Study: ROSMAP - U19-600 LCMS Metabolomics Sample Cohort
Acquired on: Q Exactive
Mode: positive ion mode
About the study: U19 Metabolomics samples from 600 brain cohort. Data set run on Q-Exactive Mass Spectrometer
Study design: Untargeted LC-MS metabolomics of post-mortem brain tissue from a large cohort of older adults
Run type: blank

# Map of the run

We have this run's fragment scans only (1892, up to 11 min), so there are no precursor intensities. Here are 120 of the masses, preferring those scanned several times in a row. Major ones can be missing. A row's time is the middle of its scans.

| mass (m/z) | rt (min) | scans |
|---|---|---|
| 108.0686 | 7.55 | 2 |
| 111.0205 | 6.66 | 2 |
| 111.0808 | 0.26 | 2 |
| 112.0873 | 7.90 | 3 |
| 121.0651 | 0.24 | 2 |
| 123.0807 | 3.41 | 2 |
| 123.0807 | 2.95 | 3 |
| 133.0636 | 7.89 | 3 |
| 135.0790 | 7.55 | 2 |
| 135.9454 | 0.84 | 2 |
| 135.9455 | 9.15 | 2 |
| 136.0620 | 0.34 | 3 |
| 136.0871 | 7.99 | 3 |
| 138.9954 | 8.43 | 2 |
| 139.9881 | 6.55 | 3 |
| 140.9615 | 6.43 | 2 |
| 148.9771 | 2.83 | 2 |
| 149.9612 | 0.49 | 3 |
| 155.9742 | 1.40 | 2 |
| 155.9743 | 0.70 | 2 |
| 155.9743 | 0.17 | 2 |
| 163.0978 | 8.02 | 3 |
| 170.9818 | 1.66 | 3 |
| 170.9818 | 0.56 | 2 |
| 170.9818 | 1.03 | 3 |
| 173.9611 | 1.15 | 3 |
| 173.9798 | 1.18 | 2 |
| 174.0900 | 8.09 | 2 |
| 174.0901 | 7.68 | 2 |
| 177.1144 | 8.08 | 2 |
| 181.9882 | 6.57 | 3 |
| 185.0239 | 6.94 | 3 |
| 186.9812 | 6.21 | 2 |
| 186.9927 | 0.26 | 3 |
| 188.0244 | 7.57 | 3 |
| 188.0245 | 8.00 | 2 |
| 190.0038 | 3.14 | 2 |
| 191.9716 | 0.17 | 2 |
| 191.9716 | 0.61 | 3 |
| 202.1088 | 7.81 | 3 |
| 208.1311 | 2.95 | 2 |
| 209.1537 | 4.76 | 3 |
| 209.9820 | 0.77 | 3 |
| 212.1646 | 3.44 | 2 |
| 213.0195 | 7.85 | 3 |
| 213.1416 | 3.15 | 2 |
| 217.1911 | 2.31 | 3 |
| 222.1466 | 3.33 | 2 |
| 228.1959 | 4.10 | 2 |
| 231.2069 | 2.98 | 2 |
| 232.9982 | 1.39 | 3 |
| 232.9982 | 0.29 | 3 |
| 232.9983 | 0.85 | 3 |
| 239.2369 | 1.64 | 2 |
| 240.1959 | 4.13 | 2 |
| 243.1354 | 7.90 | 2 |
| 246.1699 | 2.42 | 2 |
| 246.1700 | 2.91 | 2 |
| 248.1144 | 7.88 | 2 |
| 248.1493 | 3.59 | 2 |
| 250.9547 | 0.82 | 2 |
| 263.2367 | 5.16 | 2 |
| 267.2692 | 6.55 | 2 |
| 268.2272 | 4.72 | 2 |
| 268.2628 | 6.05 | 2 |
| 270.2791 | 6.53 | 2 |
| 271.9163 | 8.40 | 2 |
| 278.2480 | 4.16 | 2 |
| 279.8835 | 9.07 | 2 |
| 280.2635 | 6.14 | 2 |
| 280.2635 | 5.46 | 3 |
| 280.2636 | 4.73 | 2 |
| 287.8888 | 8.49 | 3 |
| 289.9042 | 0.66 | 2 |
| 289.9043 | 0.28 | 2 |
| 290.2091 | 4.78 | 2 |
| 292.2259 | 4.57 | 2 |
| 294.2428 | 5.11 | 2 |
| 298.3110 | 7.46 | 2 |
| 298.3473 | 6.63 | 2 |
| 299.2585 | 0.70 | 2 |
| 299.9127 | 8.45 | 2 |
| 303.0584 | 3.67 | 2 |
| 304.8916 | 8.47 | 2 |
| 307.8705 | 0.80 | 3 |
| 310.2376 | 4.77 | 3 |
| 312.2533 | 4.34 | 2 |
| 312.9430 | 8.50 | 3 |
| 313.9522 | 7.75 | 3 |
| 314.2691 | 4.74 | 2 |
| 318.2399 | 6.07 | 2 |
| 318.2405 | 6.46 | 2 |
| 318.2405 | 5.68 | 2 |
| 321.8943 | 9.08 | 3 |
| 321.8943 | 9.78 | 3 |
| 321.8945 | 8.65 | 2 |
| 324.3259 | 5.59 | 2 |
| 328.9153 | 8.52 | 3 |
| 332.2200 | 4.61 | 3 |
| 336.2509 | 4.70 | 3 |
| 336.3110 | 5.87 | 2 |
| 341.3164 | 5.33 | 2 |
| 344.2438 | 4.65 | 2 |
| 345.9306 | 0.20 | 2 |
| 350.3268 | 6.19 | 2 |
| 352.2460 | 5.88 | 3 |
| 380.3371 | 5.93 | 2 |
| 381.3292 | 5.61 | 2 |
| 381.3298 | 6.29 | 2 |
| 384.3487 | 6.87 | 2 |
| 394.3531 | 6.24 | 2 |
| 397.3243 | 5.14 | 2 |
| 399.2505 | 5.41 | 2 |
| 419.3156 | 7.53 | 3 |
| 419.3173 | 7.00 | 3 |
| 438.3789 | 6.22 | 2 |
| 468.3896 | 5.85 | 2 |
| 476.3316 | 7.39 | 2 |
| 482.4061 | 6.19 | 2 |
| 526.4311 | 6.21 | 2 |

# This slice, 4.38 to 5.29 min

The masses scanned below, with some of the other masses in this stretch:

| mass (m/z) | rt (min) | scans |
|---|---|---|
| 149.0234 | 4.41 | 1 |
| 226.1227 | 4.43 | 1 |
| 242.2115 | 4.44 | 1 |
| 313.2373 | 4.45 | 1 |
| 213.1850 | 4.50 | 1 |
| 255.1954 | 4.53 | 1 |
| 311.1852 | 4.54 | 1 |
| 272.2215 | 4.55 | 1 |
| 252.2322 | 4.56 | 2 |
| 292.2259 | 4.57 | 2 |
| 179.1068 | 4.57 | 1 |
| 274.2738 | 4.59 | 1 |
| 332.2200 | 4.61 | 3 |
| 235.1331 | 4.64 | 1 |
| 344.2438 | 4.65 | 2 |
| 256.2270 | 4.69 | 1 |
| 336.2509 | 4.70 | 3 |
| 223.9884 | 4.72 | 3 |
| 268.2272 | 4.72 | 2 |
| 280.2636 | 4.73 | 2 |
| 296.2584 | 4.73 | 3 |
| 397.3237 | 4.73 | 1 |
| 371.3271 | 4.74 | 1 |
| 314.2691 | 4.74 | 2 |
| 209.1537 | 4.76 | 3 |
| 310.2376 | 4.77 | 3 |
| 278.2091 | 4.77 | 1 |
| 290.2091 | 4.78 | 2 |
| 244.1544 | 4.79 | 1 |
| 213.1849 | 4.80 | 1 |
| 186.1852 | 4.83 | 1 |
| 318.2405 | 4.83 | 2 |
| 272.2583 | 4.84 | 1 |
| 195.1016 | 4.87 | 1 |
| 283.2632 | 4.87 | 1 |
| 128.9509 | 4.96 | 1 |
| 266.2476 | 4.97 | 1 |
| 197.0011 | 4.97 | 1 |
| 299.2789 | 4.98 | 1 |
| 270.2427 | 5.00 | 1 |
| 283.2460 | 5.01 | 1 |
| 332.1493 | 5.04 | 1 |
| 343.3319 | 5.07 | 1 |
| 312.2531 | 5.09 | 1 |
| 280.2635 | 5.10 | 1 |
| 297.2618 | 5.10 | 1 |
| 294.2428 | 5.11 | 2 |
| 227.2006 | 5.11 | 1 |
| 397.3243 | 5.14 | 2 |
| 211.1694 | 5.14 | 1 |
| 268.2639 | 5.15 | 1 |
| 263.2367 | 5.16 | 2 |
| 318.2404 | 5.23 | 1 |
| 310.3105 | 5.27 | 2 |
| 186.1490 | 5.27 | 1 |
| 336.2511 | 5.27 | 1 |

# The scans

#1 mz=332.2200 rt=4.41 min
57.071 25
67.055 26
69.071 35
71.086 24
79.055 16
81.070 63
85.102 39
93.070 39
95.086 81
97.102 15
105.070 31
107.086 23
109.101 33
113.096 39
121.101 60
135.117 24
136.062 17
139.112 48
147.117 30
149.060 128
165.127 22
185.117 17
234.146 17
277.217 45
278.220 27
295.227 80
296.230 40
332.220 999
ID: Best ion formula, uncertain: C18H31NNaO3+. This scan alone may not settle the call.
Peak formulas, by exact mass: 332.220 = precursor; 295.227 = C18H31O3+ (loss of NNa); 277.217 = C18H29O2+ (loss of H2NNaO); 234.146 = C12H21NNaO2+ (loss of C6H10O); 185.117 = C10H17O3+; 165.127 = C11H17O+; 149.060 = C9H9O2+; 147.117 = C11H15+; 139.112 = C9H15O+; 135.117 = C10H15+; 121.101 = C9H13+; 113.096 = C7H13O+; 109.101 = C8H13+; 107.086 = C8H11+; 105.070 = C8H9+; 97.102 = C7H13+; 95.086 = C7H11+; 93.070 = C7H9+; 85.102 = C6H13+; 81.070 = C6H9+; 79.055 = C6H7+; 71.086 = C5H11+; 69.071 = C5H9+; 67.055 = C5H7+; 57.071 = C4H9+

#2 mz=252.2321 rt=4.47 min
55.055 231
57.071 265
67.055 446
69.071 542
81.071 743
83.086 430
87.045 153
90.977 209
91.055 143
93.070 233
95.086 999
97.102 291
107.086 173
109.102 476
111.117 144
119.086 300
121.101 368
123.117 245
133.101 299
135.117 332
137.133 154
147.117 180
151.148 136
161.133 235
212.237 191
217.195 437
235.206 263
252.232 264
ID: A weak lead: FA 16:2 amide, C16H29NO, [M+H]+.
Peak formulas, by exact mass: 252.232 = precursor; 235.206 = C16H27O+ (loss of NH3); 217.195 = C16H25+ (loss of H2O + NH3); 151.148 = C11H19+; 137.133 = C10H17+; 135.117 = C10H15+; 133.101 = C10H13+; 123.117 = C9H15+; 121.101 = C9H13+; 119.086 = C9H11+; 111.117 = C8H15+; 109.102 = C8H13+; 107.086 = C8H11+; 97.102 = C7H13+; 95.086 = C7H11+; 93.070 = C7H9+; 91.055 = C7H7+; 83.086 = C6H11+; 81.071 = C6H9+; 69.071 = C5H9+; 67.055 = C5H7+; 57.071 = C4H9+; 55.055 = C4H7+

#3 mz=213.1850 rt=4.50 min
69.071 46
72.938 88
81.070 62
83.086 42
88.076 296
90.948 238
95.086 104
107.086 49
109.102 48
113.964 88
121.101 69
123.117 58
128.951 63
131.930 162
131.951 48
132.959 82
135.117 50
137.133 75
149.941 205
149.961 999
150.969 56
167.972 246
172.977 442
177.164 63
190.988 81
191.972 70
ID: Likely formula C13H24O2 ([M+H]+, ion C13H25O2+). Much of the strong signal is not assigned to this ion.

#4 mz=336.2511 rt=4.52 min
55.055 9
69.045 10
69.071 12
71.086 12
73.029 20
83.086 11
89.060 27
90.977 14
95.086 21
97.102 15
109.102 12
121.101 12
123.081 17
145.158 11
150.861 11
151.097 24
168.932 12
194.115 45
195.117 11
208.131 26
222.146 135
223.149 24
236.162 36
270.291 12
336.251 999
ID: Likely formula C18H35NO3 ([M+Na]+, ion C18H35NNaO3+). Class: Fatty Acyls.
Peak formulas, by exact mass: 336.251 = precursor; 236.162 = C12H23NNaO2+; 222.146 = C11H21NNaO2+; 208.131 = C10H19NNaO2+; 194.115 = C9H17NNaO2+; 123.081 = C8H11O+; 121.101 = C9H13+; 109.102 = C8H13+; 97.102 = C7H13+; 95.086 = C7H11+; 83.086 = C6H11+; 73.029 = C3H5O2+; 71.086 = C5H11+; 69.071 = C5H9+; 55.055 = C4H7+

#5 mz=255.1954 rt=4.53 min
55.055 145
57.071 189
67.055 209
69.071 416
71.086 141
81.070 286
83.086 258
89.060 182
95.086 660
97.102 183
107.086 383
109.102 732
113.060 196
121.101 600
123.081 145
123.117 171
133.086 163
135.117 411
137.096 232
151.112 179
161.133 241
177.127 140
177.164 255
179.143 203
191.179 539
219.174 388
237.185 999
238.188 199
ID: Likely formula C15H26O3 ([M+H]+, ion C15H27O3+).
Peak formulas, by exact mass: 237.185 = C15H25O2+ (loss of H2O); 219.174 = C15H23O+ (loss of 2 H2O); 191.179 = C14H23+ (loss of CH2O2 + H2O); 179.143 = C12H19O+ (loss of C3H8O2); 177.164 = C13H21+ (loss of C2H6O3); 177.127 = C12H17O+; 161.133 = C12H17+; 151.112 = C10H15O+; 137.096 = C9H13O+; 135.117 = C10H15+; 123.117 = C9H15+; 123.081 = C8H11O+; 121.101 = C9H13+; 113.060 = C6H9O2+; 109.102 = C8H13+; 107.086 = C8H11+; 97.102 = C7H13+; 95.086 = C7H11+; 83.086 = C6H11+; 81.070 = C6H9+; 71.086 = C5H11+; 69.071 = C5H9+; 67.055 = C5H7+; 57.071 = C4H9+; 55.055 = C4H7+

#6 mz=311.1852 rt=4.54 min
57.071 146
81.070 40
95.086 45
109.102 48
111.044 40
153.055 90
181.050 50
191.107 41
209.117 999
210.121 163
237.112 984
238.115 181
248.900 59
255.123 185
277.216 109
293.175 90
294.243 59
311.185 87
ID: Likely formula C17H26O5 ([M+H]+, ion C17H27O5+).
Peak formulas, by exact mass: 311.185 = precursor; 293.175 = C17H25O4+ (loss of H2O); 255.123 = C13H19O5+ (loss of C4H8); 237.112 = C13H17O4+ (loss of C4H10O); 209.117 = C12H17O3+; 191.107 = C12H15O2+; 181.050 = C9H9O4+; 153.055 = C8H9O3+; 111.044 = C6H7O2+; 109.102 = C8H13+; 95.086 = C7H11+; 81.070 = C6H9+; 57.071 = C4H9+

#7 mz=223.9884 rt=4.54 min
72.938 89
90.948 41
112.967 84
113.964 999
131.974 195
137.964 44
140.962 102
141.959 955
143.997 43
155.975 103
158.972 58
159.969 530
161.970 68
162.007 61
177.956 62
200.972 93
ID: Likely inorganic or metal-containing ion.

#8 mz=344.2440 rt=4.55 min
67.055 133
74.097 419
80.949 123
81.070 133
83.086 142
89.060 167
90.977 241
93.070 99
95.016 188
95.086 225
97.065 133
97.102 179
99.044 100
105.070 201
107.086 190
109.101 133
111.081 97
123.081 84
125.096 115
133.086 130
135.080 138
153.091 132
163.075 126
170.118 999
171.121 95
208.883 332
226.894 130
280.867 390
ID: Best ion formula, uncertain: C18H34NO5+. This scan alone may not settle the call.
Peak formulas, by exact mass: 170.118 = C9H16NO2+; 163.075 = C10H11O2+; 153.091 = C9H13O2+; 135.080 = C9H11O+; 125.096 = C8H13O+; 123.081 = C8H11O+; 111.081 = C7H11O+; 109.101 = C8H13+; 107.086 = C8H11+; 105.070 = C8H9+; 99.044 = C5H7O2+; 97.102 = C7H13+; 97.065 = C6H9O+; 95.086 = C7H11+; 93.070 = C7H9+; 83.086 = C6H11+; 81.070 = C6H9+; 67.055 = C5H7+

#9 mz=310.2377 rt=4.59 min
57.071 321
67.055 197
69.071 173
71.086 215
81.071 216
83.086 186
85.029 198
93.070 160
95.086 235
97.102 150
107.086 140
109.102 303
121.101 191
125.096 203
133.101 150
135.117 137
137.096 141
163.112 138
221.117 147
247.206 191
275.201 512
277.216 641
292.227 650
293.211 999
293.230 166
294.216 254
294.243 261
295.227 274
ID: Composition C18H32NO3+; not identified further.
Peak formulas, by exact mass: 293.211 = C18H29O3+ (loss of NH3); 292.227 = C18H30NO2+ (loss of H2O); 275.201 = C18H27O2+ (loss of H2O + NH3); 247.206 = C17H27O+ (loss of CH5NO2); 163.112 = C11H15O+; 137.096 = C9H13O+; 135.117 = C10H15+; 133.101 = C10H13+; 125.096 = C8H13O+; 121.101 = C9H13+; 109.102 = C8H13+; 107.086 = C8H11+; 97.102 = C7H13+; 95.086 = C7H11+; 93.070 = C7H9+; 85.029 = C4H5O2+; 83.086 = C6H11+; 81.071 = C6H9+; 71.086 = C5H11+; 69.071 = C5H9+; 67.055 = C5H7+; 57.071 = C4H9+

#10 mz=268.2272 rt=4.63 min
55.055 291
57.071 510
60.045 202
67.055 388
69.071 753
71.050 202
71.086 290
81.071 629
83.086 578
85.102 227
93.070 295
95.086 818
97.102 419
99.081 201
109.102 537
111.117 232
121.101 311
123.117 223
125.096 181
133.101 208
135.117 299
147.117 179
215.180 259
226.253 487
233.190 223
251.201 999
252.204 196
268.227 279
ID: Composition C16H30NO2+; not identified further.
Peak formulas, by exact mass: 268.227 = precursor; 251.201 = C16H27O2+ (loss of NH3); 215.180 = C16H23+ (loss of 2 H2O + NH3); 147.117 = C11H15+; 135.117 = C10H15+; 133.101 = C10H13+; 125.096 = C8H13O+; 123.117 = C9H15+; 121.101 = C9H13+; 111.117 = C8H15+; 109.102 = C8H13+; 99.081 = C6H11O+; 97.102 = C7H13+; 95.086 = C7H11+; 93.070 = C7H9+; 85.102 = C6H13+; 83.086 = C6H11+; 81.071 = C6H9+; 71.086 = C5H11+; 71.050 = C4H7O+; 69.071 = C5H9+; 67.055 = C5H7+; 57.071 = C4H9+; 55.055 = C4H7+

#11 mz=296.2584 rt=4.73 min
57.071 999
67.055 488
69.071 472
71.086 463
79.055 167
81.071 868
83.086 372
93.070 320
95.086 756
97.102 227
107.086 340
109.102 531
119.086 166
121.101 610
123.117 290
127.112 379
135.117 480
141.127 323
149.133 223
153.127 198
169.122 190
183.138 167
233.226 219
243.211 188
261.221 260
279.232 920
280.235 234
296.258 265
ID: Composition C18H34NO2+; not identified further.
Peak formulas, by exact mass: 296.258 = precursor; 279.232 = C18H31O2+ (loss of NH3); 261.221 = C18H29O+ (loss of H2O + NH3); 243.211 = C18H27+ (loss of 2 H2O + NH3); 233.226 = C17H29+ (loss of CH5NO2); 183.138 = C11H19O2+; 169.122 = C10H17O2+; 153.127 = C10H17O+; 149.133 = C11H17+; 141.127 = C9H17O+; 135.117 = C10H15+; 127.112 = C8H15O+; 123.117 = C9H15+; 121.101 = C9H13+; 119.086 = C9H11+; 109.102 = C8H13+; 107.086 = C8H11+; 97.102 = C7H13+; 95.086 = C7H11+; 93.070 = C7H9+; 83.086 = C6H11+; 81.071 = C6H9+; 79.055 = C6H7+; 71.086 = C5H11+; 69.071 = C5H9+; 67.055 = C5H7+; 57.071 = C4H9+

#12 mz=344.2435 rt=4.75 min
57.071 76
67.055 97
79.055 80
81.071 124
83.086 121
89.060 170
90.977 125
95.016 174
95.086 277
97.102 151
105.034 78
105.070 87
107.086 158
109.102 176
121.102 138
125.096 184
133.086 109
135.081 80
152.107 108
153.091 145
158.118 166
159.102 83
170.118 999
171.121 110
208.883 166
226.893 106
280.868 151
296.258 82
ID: Composition C18H34NO5+; not identified further.
Peak formulas, by exact mass: 170.118 = C9H16NO2+; 159.102 = C8H15O3+; 158.118 = C8H16NO2+; 153.091 = C9H13O2+; 152.107 = C9H14NO+; 135.081 = C9H11O+; 125.096 = C8H13O+; 121.102 = C9H13+; 109.102 = C8H13+; 107.086 = C8H11+; 105.070 = C8H9+; 105.034 = C7H5O+; 97.102 = C7H13+; 95.086 = C7H11+; 83.086 = C6H11+; 81.071 = C6H9+; 79.055 = C6H7+; 67.055 = C5H7+; 57.071 = C4H9+

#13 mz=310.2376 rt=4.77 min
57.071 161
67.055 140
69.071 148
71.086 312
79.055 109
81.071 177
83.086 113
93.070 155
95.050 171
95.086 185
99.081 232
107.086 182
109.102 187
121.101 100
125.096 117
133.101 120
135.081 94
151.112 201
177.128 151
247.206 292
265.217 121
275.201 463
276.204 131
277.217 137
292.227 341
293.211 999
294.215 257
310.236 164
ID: Composition C18H32NO3+; not identified further.
Peak formulas, by exact mass: 310.236 = precursor; 293.211 = C18H29O3+ (loss of NH3); 292.227 = C18H30NO2+ (loss of H2O); 275.201 = C18H27O2+ (loss of H2O + NH3); 265.217 = C17H29O2+ (loss of CH3NO); 247.206 = C17H27O+ (loss of CH5NO2); 177.128 = C12H17O+; 151.112 = C10H15O+; 135.081 = C9H11O+; 133.101 = C10H13+; 125.096 = C8H13O+; 121.101 = C9H13+; 109.102 = C8H13+; 107.086 = C8H11+; 99.081 = C6H11O+; 95.086 = C7H11+; 95.050 = C6H7O+; 93.070 = C7H9+; 83.086 = C6H11+; 81.071 = C6H9+; 79.055 = C6H7+; 71.086 = C5H11+; 69.071 = C5H9+; 67.055 = C5H7+; 57.071 = C4H9+

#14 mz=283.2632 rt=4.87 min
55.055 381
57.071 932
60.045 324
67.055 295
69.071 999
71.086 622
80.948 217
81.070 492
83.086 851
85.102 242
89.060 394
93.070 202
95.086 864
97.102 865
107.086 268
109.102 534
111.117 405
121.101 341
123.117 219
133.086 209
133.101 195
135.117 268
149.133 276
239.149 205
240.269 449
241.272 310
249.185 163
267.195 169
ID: Likely formula C18H34O2 ([M+H]+, ion C18H35O2+).
Peak formulas, by exact mass: 149.133 = C11H17+; 135.117 = C10H15+; 133.101 = C10H13+; 123.117 = C9H15+; 121.101 = C9H13+; 111.117 = C8H15+; 109.102 = C8H13+; 107.086 = C8H11+; 97.102 = C7H13+; 95.086 = C7H11+; 93.070 = C7H9+; 85.102 = C6H13+; 83.086 = C6H11+; 81.070 = C6H9+; 71.086 = C5H11+; 69.071 = C5H9+; 67.055 = C5H7+; 57.071 = C4H9+; 55.055 = C4H7+

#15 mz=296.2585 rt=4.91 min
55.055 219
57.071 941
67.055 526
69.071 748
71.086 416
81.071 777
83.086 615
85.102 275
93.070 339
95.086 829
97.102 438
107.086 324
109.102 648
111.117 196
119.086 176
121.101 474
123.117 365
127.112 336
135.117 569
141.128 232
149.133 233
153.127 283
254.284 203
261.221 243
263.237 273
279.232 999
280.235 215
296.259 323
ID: Composition C18H34NO2+; not identified further.
Peak formulas, by exact mass: 296.259 = precursor; 279.232 = C18H31O2+ (loss of NH3); 153.127 = C10H17O+; 149.133 = C11H17+; 141.128 = C9H17O+; 135.117 = C10H15+; 127.112 = C8H15O+; 123.117 = C9H15+; 121.101 = C9H13+; 119.086 = C9H11+; 111.117 = C8H15+; 109.102 = C8H13+; 107.086 = C8H11+; 97.102 = C7H13+; 95.086 = C7H11+; 93.070 = C7H9+; 85.102 = C6H13+; 83.086 = C6H11+; 81.071 = C6H9+; 71.086 = C5H11+; 69.071 = C5H9+; 67.055 = C5H7+; 57.071 = C4H9+; 55.055 = C4H7+

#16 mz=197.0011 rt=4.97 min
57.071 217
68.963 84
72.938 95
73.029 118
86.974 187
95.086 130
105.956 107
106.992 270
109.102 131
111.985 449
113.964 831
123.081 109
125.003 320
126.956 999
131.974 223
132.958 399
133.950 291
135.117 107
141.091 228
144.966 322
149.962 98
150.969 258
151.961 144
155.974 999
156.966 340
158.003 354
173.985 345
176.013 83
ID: Likely inorganic or metal-containing ion.

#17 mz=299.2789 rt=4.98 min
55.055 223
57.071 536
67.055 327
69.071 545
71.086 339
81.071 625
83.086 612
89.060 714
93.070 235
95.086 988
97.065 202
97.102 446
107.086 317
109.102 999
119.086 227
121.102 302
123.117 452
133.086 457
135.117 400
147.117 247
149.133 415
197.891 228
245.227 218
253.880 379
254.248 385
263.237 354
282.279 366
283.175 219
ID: Fragments with one fitting formula: 97.102 C7H13+, 97.065 C6H9O+, 95.086 C7H11+, 93.070 C7H9+, 89.060 C4H9O2+, 83.086 C6H11+, 81.071 C6H9+, 71.086 C5H11+, 69.071 C5H9+, 67.055 C5H7+, 57.071 C4H9+. Commonly read as 89.060 (polyethylene glycol unit), though other structures fit.

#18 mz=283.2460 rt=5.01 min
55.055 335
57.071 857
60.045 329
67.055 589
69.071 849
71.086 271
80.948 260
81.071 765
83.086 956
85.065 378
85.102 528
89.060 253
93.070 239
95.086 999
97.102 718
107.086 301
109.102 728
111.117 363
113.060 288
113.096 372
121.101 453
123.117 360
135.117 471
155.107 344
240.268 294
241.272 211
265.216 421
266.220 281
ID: Composition C17H32NO2+; not identified further. The selected precursor is its M+1 isotope peak.

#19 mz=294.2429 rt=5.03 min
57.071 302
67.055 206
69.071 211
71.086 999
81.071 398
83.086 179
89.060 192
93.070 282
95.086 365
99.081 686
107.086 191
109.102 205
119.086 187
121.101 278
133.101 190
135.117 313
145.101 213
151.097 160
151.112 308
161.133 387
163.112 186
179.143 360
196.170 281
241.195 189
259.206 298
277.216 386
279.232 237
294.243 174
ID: Composition C18H32NO2+; not identified further.
Peak formulas, by exact mass: 294.243 = precursor; 277.216 = C18H29O2+ (loss of NH3); 259.206 = C18H27O+ (loss of H2O + NH3); 241.195 = C18H25+ (loss of 2 H2O + NH3); 196.170 = C12H22NO+ (loss of C6H10O); 179.143 = C12H19O+; 163.112 = C11H15O+; 161.133 = C12H17+; 151.112 = C10H15O+; 145.101 = C11H13+; 135.117 = C10H15+; 133.101 = C10H13+; 121.101 = C9H13+; 119.086 = C9H11+; 109.102 = C8H13+; 107.086 = C8H11+; 99.081 = C6H11O+; 95.086 = C7H11+; 93.070 = C7H9+; 83.086 = C6H11+; 81.071 = C6H9+; 71.086 = C5H11+; 69.071 = C5H9+; 67.055 = C5H7+; 57.071 = C4H9+

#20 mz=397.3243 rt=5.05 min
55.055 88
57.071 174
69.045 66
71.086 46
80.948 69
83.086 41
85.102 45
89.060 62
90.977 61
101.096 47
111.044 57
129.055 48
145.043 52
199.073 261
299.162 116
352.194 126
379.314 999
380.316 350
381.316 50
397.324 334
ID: Losses from the precursor: H2O to 379.314. Fragments with one fitting formula: 111.044 C6H7O2+, 89.060 C4H9O2+, 69.045 C3H5N2+, 55.055 C4H7+.

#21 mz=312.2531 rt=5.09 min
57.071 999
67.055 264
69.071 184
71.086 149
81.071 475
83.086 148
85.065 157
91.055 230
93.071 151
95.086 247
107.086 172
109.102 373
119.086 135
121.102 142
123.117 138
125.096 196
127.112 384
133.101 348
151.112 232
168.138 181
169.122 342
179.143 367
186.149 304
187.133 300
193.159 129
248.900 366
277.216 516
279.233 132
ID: Composition C18H34NO3+; not identified further.
Peak formulas, by exact mass: 277.216 = C18H29O2+ (loss of H2O + NH3); 193.159 = C13H21O+; 187.133 = C10H19O3+; 186.149 = C10H20NO2+; 179.143 = C12H19O+; 169.122 = C10H17O2+; 168.138 = C10H18NO+; 151.112 = C10H15O+; 133.101 = C10H13+; 127.112 = C8H15O+; 125.096 = C8H13O+; 123.117 = C9H15+; 121.102 = C9H13+; 119.086 = C9H11+; 109.102 = C8H13+; 107.086 = C8H11+; 95.086 = C7H11+; 93.071 = C7H9+; 91.055 = C7H7+; 85.065 = C5H9O+; 83.086 = C6H11+; 81.071 = C6H9+; 71.086 = C5H11+; 69.071 = C5H9+; 67.055 = C5H7+; 57.071 = C4H9+

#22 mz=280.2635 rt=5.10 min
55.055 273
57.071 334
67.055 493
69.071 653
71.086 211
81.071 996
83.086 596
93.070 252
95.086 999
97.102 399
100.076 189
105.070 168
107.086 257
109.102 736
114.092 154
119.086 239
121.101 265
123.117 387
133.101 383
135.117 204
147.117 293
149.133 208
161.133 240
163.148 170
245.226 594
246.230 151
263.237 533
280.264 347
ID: A weak lead: FA 18:2 amide, C18H33NO, [M+H]+.
Peak formulas, by exact mass: 280.264 = precursor; 263.237 = C18H31O+ (loss of NH3); 245.226 = C18H29+ (loss of H2O + NH3); 163.148 = C12H19+; 149.133 = C11H17+; 147.117 = C11H15+; 135.117 = C10H15+; 133.101 = C10H13+; 123.117 = C9H15+; 121.101 = C9H13+; 119.086 = C9H11+; 114.092 = C6H12NO+; 109.102 = C8H13+; 107.086 = C8H11+; 105.070 = C8H9+; 100.076 = C5H10NO+; 97.102 = C7H13+; 95.086 = C7H11+; 93.070 = C7H9+; 83.086 = C6H11+; 81.071 = C6H9+; 71.086 = C5H11+; 69.071 = C5H9+; 67.055 = C5H7+; 57.071 = C4H9+; 55.055 = C4H7+

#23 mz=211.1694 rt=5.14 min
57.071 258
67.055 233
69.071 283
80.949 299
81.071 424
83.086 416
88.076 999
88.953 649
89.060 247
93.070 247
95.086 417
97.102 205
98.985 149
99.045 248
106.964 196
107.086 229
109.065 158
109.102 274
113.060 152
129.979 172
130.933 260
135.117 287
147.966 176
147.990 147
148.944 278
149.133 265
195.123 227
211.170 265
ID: Composition C13H23O2+; not identified further.
Peak formulas, by exact mass: 211.170 = precursor; 149.133 = C11H17+ (loss of C2H6O2); 135.117 = C10H15+ (loss of C3H8O2); 113.060 = C6H9O2+ (loss of C7H14); 109.102 = C8H13+; 109.065 = C7H9O+; 107.086 = C8H11+; 99.045 = C5H7O2+; 97.102 = C7H13+; 95.086 = C7H11+; 93.070 = C7H9+; 83.086 = C6H11+; 81.071 = C6H9+; 69.071 = C5H9+; 67.055 = C5H7+; 57.071 = C4H9+

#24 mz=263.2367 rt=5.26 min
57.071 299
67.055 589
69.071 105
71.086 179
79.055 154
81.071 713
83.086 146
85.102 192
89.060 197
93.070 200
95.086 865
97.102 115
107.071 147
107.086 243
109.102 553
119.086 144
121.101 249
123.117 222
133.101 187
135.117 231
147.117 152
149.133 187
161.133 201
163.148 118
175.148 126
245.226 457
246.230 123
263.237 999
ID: Appears at about the same time as scan 22, and the two masses fit one molecule, C18H33NO, as [M+H]+ there and [M+H-NH3]+ here. The ion is then C18H31O+.
Peak formulas, by exact mass: 263.237 = precursor; 245.226 = C18H29+ (loss of H2O); 175.148 = C13H19+ (loss of C5H12O); 163.148 = C12H19+; 161.133 = C12H17+; 149.133 = C11H17+; 147.117 = C11H15+; 135.117 = C10H15+; 133.101 = C10H13+; 123.117 = C9H15+; 121.101 = C9H13+; 119.086 = C9H11+; 109.102 = C8H13+; 107.086 = C8H11+; 97.102 = C7H13+; 95.086 = C7H11+; 93.070 = C7H9+; 85.102 = C6H13+; 83.086 = C6H11+; 81.071 = C6H9+; 79.055 = C6H7+; 71.086 = C5H11+; 69.071 = C5H9+; 67.055 = C5H7+; 57.071 = C4H9+

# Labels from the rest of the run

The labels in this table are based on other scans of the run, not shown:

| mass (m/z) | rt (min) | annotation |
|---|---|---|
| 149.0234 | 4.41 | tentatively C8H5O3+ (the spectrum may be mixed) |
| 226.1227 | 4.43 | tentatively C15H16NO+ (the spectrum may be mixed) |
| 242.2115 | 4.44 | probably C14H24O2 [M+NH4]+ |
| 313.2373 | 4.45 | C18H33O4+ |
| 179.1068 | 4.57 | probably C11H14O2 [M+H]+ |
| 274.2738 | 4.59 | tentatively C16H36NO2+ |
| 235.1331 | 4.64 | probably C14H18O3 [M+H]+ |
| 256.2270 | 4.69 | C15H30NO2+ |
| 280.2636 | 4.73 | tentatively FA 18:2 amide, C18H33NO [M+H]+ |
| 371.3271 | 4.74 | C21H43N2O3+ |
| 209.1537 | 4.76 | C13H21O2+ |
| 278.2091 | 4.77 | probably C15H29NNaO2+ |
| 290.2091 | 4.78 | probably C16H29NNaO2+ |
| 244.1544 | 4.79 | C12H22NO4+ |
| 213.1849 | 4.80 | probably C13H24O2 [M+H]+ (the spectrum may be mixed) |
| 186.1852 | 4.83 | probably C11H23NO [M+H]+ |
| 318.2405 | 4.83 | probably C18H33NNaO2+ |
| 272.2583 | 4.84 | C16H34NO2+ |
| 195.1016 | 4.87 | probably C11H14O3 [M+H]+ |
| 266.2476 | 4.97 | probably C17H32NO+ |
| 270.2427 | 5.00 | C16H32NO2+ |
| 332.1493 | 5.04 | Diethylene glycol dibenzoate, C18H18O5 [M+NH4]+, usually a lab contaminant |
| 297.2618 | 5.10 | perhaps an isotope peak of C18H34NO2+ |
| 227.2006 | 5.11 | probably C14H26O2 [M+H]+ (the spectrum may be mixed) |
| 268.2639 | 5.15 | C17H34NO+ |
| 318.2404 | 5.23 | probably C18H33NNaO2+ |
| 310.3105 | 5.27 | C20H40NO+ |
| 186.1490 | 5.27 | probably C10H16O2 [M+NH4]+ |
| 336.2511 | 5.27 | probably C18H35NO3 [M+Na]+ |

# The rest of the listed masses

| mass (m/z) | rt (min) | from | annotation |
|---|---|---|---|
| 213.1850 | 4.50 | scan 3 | probably C13H24O2 [M+H]+ (the spectrum may be mixed) |
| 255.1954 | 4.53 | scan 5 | probably C15H26O3 [M+H]+ |
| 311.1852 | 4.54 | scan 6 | probably C17H26O5 [M+H]+ |
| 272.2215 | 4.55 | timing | probably [M+NH4]+ of the molecule that gives 255.1954 (C15H26O3) |
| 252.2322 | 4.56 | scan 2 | tentatively FA 16:2 amide, C16H29NO [M+H]+ |
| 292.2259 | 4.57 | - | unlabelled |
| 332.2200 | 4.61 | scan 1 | tentatively C18H31NNaO3+ |
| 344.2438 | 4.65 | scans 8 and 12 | tentatively C18H34NO5+ |
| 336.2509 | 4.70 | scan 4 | probably C18H35NO3 [M+Na]+ |
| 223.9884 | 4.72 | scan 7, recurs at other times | probably an inorganic or metal-containing ion (perhaps background, or a peak's tail) |
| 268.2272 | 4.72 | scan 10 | C16H30NO2+ |
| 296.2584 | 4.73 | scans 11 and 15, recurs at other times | C18H34NO2+ (perhaps background, or a peak's tail) |
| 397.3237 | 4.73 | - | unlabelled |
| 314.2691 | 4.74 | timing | probably [M+H]+ of the molecule that gives 336.2509 (C18H35NO3) |
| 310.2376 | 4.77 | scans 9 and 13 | C18H32NO3+ |
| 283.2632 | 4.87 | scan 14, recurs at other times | probably C18H34O2 [M+H]+ (perhaps background, or a peak's tail) |
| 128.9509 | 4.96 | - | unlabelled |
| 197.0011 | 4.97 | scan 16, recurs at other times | probably an inorganic or metal-containing ion (perhaps background, or a peak's tail) |
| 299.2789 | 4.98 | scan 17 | unlabelled |
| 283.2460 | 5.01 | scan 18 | perhaps an isotope peak of C17H32NO2+ |
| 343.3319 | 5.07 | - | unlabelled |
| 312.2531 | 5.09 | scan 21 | C18H34NO3+ |
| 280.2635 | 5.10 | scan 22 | tentatively FA 18:2 amide, C18H33NO [M+H]+ |
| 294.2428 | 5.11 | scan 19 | C18H32NO2+ |
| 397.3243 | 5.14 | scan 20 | unlabelled |
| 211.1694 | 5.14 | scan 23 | C13H23O2+ |
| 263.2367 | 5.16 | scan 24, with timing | probably [M+H-NH3]+ of the molecule that gives 280.2635 (tentatively FA 18:2 amide) |

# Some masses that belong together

- At 4.53 min, 2 masses probably come from one molecule, C15H26O3: 255.1954 [M+H]+ and 272.2215 [M+NH4]+.
- At 4.70 min, 2 masses probably come from one molecule, C18H35NO3: 336.2509 [M+Na]+ and 314.2691 [M+H]+.
- At 5.10 min, 2 masses probably come from one molecule, tentatively FA 18:2 amide (C18H33NO): 280.2635 [M+H]+ and 263.2367 [M+H-NH3]+.